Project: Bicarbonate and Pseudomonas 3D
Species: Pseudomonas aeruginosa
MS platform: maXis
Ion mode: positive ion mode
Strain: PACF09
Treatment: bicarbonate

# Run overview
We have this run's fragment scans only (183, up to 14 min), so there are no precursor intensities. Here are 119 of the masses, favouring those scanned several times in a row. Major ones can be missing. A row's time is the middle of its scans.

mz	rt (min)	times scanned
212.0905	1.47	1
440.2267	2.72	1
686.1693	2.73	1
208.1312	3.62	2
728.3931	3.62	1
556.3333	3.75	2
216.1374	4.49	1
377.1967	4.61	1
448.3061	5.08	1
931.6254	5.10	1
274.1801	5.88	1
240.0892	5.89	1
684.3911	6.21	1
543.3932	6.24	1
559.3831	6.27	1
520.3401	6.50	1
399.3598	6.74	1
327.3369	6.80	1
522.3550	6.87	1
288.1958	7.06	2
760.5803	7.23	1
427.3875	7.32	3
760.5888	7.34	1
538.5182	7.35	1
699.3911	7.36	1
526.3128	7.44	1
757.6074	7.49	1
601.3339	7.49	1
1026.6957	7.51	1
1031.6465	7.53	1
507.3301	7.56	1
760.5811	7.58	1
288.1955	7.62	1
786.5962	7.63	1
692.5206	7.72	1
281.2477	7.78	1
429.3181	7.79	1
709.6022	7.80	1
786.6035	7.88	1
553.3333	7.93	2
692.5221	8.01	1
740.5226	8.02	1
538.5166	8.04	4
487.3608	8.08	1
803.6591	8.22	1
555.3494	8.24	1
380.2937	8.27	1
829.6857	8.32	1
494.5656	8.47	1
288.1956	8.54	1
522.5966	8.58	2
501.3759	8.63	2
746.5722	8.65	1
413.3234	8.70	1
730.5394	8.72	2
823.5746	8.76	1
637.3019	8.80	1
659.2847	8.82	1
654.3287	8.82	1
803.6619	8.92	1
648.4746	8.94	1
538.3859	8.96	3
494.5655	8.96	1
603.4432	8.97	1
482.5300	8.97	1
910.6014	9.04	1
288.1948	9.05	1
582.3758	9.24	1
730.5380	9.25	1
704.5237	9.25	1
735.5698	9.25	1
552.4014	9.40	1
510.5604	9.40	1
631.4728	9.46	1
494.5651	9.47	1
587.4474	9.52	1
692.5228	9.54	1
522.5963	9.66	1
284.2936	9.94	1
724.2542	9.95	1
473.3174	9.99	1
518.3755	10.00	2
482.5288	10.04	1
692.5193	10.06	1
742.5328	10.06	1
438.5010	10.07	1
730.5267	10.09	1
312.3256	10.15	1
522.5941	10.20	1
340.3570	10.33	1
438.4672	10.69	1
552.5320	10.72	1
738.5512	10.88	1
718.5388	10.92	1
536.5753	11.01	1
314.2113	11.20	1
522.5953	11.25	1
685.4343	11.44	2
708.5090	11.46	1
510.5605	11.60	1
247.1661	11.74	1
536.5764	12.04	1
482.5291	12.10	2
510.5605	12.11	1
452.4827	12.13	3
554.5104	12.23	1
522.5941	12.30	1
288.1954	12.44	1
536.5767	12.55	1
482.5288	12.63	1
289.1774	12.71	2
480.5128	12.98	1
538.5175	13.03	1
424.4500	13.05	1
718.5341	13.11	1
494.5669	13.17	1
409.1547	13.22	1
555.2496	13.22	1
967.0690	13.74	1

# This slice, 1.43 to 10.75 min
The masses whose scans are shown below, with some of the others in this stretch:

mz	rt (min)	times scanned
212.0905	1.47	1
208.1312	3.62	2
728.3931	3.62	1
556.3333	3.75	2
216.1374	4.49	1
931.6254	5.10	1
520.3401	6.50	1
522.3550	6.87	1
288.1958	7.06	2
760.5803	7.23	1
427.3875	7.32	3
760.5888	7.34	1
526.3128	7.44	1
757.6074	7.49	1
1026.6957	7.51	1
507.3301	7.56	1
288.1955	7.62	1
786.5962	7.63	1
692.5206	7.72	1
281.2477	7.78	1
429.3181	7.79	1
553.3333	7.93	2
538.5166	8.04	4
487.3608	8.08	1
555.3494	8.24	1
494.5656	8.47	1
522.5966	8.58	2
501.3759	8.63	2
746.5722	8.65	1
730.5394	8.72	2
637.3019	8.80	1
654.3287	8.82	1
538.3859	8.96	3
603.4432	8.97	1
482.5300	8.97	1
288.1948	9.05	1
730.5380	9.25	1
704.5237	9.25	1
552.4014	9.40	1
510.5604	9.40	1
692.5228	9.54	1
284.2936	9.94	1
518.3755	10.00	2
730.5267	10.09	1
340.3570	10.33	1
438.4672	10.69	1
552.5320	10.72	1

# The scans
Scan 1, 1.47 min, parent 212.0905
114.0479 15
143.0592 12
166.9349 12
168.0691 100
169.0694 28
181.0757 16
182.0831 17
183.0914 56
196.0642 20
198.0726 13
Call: Ion formula probably C13H11N2O+. What was isolated is the M+1 isotope of that ion. (p = 0.76)

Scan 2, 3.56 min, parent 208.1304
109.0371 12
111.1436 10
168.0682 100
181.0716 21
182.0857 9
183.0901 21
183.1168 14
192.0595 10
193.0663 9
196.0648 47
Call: No formula scored well. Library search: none.

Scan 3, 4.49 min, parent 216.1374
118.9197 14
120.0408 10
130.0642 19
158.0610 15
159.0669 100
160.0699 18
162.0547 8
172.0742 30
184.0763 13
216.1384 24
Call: Likely formula C14H17NO ([M+H]+, ion C14H18NO+). (p = 0.96). Class: Quinolines and derivatives.
Possible structures for C14H17NO [M+H]+ (probability):
- 0.31 Pseudane V, CCCCCc1cc(=O)c2ccccc2[nH]1
- 0.04 2-isopentylquinoline-4-one, CC(C)CCc1cc(=O)c2ccccc2[nH]1
- 0.65 none of these
Peak assignments:
- m/z 216.1384 precursor
- m/z 172.0742 C11H10NO+ (loss of C3H8)
- m/z 159.0669 C10H9NO+•
- m/z 158.0610 C10H8NO+ (loss of C4H10)
- m/z 130.0642 C9H8N+ (loss of C5H10O)

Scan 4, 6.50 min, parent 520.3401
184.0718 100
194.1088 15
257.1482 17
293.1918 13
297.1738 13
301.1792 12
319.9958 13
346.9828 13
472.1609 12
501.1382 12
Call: lysophosphatidylcholine; LPC 18:2; C26H50NO7P; [M+H]+.
Peak assignments:
- m/z 184.0718 C5H15NO4P+

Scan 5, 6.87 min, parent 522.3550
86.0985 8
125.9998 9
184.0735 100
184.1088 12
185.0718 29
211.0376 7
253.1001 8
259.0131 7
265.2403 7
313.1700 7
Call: Ion formula C26H53NO7P+; adduct and structure open. (p = 0.97).
Peak assignments:
- m/z 184.1088 C6H19NO3P+
- m/z 184.0735 C5H15NO4P+

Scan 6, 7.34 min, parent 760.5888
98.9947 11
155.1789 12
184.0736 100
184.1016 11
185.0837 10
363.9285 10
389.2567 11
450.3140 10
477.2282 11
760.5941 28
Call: Fragments are those of a phosphatidylcholine. Mass fits PC 34:1, C42H82NO8P, as [M+H]+.
Peak assignments:
- m/z 185.0837 C12H11NO+•
- m/z 184.0736 C5H15NO4P+
- m/z 155.1789 C11H23+
- m/z 98.9947 C3HNO3+•

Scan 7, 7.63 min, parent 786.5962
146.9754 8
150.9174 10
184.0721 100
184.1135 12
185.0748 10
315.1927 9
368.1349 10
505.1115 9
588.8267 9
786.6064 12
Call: Fragments are those of a phosphatidylcholine. Mass fits PC 36:2, C44H84NO8P, as [M+H]+.
Peak assignments:
- m/z 786.6064 precursor
- m/z 184.0721 C5H15NO4P+

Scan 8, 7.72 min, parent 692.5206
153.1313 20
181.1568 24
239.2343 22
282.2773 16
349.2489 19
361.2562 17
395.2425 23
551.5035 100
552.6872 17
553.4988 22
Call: phosphatidylethanolamine; PE 32:0; C37H74NO8P; [M+H]+.
Peak assignments:
- m/z 551.5035 C35H67O4+
- m/z 349.2489 C18H38O4P+
- m/z 282.2773 C18H36NO+

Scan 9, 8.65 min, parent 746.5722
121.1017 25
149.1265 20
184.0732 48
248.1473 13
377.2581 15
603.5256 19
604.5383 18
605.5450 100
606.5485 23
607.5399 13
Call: Ion formula C41H81NO8P+; adduct and structure open. (p = 0.98). Class: Glycerophospholipids.
Peak assignments:
- m/z 607.5399 C35H76O5P+
- m/z 604.5383 C35H75NO4P+
- m/z 248.1473 C11H22NO5+
- m/z 184.0732 C5H15NO4P+
- m/z 121.1017 C9H13+

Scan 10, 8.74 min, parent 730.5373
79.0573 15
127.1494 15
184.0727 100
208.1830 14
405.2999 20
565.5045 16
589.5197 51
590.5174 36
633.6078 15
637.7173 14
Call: Ion formula probably C40H77NO8P+. (p = 0.85).
Peak assignments:
- m/z 589.5197 C38H69O4+
- m/z 405.2999 C25H41O4+
- m/z 184.0727 C5H15NO4P+

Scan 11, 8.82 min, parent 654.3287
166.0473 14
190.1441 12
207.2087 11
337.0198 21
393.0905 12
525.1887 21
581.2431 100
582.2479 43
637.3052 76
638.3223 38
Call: Candidate ion formulas, none certain: C40H45N3NaO4+, score 0.09. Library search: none.

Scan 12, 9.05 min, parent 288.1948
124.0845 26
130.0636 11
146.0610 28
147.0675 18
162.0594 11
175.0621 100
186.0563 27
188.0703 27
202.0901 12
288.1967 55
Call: Ion formula C18H26NO2+; adduct and structure open. (p = 0.93).
Peak assignments:
- m/z 288.1967 precursor
- m/z 188.0703 C11H10NO2+
- m/z 175.0621 C10H9NO2+•
- m/z 147.0675 C9H9NO+•
- m/z 146.0610 C9H8NO+
- m/z 130.0636 C9H8N+

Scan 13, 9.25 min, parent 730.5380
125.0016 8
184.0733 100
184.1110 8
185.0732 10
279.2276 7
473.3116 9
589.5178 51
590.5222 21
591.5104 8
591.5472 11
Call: Ion formula C40H77NO8P+; adduct and structure open. (p = 0.98). Class: Glycerophospholipids.
Peak assignments:
- m/z 591.5104 C34H72O5P+
- m/z 589.5178 C38H69O4+
- m/z 184.1110 C13H14N+
- m/z 184.0733 C5H15NO4P+

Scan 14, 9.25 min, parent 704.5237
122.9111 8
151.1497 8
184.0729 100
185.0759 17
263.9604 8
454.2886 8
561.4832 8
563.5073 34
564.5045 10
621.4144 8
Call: Ion formula C38H75NO8P+; adduct and structure open. (p = 0.99). Class: Glycerophospholipids.
Peak assignments:
- m/z 561.4832 C36H65O4+
- m/z 454.2886 C21H45NO7P+
- m/z 184.0729 C5H15NO4P+

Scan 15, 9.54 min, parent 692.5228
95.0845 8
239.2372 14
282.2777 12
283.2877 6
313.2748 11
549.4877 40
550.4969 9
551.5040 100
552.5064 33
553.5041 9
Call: Lipid: PE 32:0 (C37H74NO8P, [M+H]+). Only the total of carbons and double bonds is known.
Peak assignments:
- m/z 551.5040 C35H67O4+
- m/z 550.4969 C31H69NO4P+
- m/z 549.4877 C35H65O4+
- m/z 313.2748 C19H37O3+
- m/z 282.2777 C18H36NO+
- m/z 239.2372 C16H31O+
- m/z 95.0845 C7H11+

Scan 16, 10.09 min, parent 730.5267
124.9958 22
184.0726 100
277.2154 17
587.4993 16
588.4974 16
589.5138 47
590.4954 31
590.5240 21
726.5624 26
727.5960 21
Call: Candidate ion formulas, none certain: C43H72NO8+, score 0.18. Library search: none.

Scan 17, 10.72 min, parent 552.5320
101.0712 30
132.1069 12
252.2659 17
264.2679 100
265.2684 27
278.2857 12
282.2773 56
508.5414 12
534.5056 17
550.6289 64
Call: Level 3: Cer 18:1;O2/17:0 | C35H69NO3 | [M+H]+.
Peak assignments:
- m/z 508.5414 C34H70NO+ (loss of CO2)
- m/z 282.2773 C18H36NO+
- m/z 278.2857 C19H36N+
- m/z 264.2679 C18H34N+

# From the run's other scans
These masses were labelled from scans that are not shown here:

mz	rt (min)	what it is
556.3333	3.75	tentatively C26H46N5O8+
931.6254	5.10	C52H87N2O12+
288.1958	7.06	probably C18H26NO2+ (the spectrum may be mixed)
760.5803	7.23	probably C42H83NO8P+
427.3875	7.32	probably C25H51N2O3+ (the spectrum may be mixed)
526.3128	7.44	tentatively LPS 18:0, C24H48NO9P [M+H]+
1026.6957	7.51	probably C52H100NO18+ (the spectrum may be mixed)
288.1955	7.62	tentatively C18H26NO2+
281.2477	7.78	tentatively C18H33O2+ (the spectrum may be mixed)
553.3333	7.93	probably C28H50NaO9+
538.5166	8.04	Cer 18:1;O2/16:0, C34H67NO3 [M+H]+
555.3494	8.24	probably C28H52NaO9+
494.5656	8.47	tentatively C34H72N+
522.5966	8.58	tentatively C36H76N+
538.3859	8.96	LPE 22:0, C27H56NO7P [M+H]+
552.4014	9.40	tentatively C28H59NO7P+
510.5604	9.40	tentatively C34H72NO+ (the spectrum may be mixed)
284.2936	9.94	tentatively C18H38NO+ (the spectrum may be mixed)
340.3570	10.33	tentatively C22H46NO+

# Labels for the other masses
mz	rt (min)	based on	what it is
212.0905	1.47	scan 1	perhaps an isotope peak of C13H11N2O+
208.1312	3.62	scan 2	unlabelled
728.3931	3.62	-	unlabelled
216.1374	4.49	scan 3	probably C14H17NO [M+H]+
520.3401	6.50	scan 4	LPC 18:2, C26H50NO7P [M+H]+
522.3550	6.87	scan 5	C26H53NO7P+
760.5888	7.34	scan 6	PC 34:1, C42H82NO8P [M+H]+
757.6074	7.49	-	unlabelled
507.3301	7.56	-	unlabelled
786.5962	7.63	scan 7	PC 36:2, C44H84NO8P [M+H]+
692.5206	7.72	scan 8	PE 32:0, C37H74NO8P [M+H]+
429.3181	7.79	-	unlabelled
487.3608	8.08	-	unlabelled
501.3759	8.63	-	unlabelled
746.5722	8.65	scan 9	C41H81NO8P+
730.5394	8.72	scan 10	tentatively C40H77NO8P+
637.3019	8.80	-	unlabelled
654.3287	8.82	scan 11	unlabelled
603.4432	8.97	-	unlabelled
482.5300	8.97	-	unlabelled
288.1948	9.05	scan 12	C18H26NO2+
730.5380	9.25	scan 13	C40H77NO8P+
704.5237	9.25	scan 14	C38H75NO8P+
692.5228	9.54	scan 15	PE 32:0, C37H74NO8P [M+H]+
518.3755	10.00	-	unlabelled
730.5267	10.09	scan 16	unlabelled
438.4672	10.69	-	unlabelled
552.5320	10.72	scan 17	Cer 18:1;O2/17:0, C35H69NO3 [M+H]+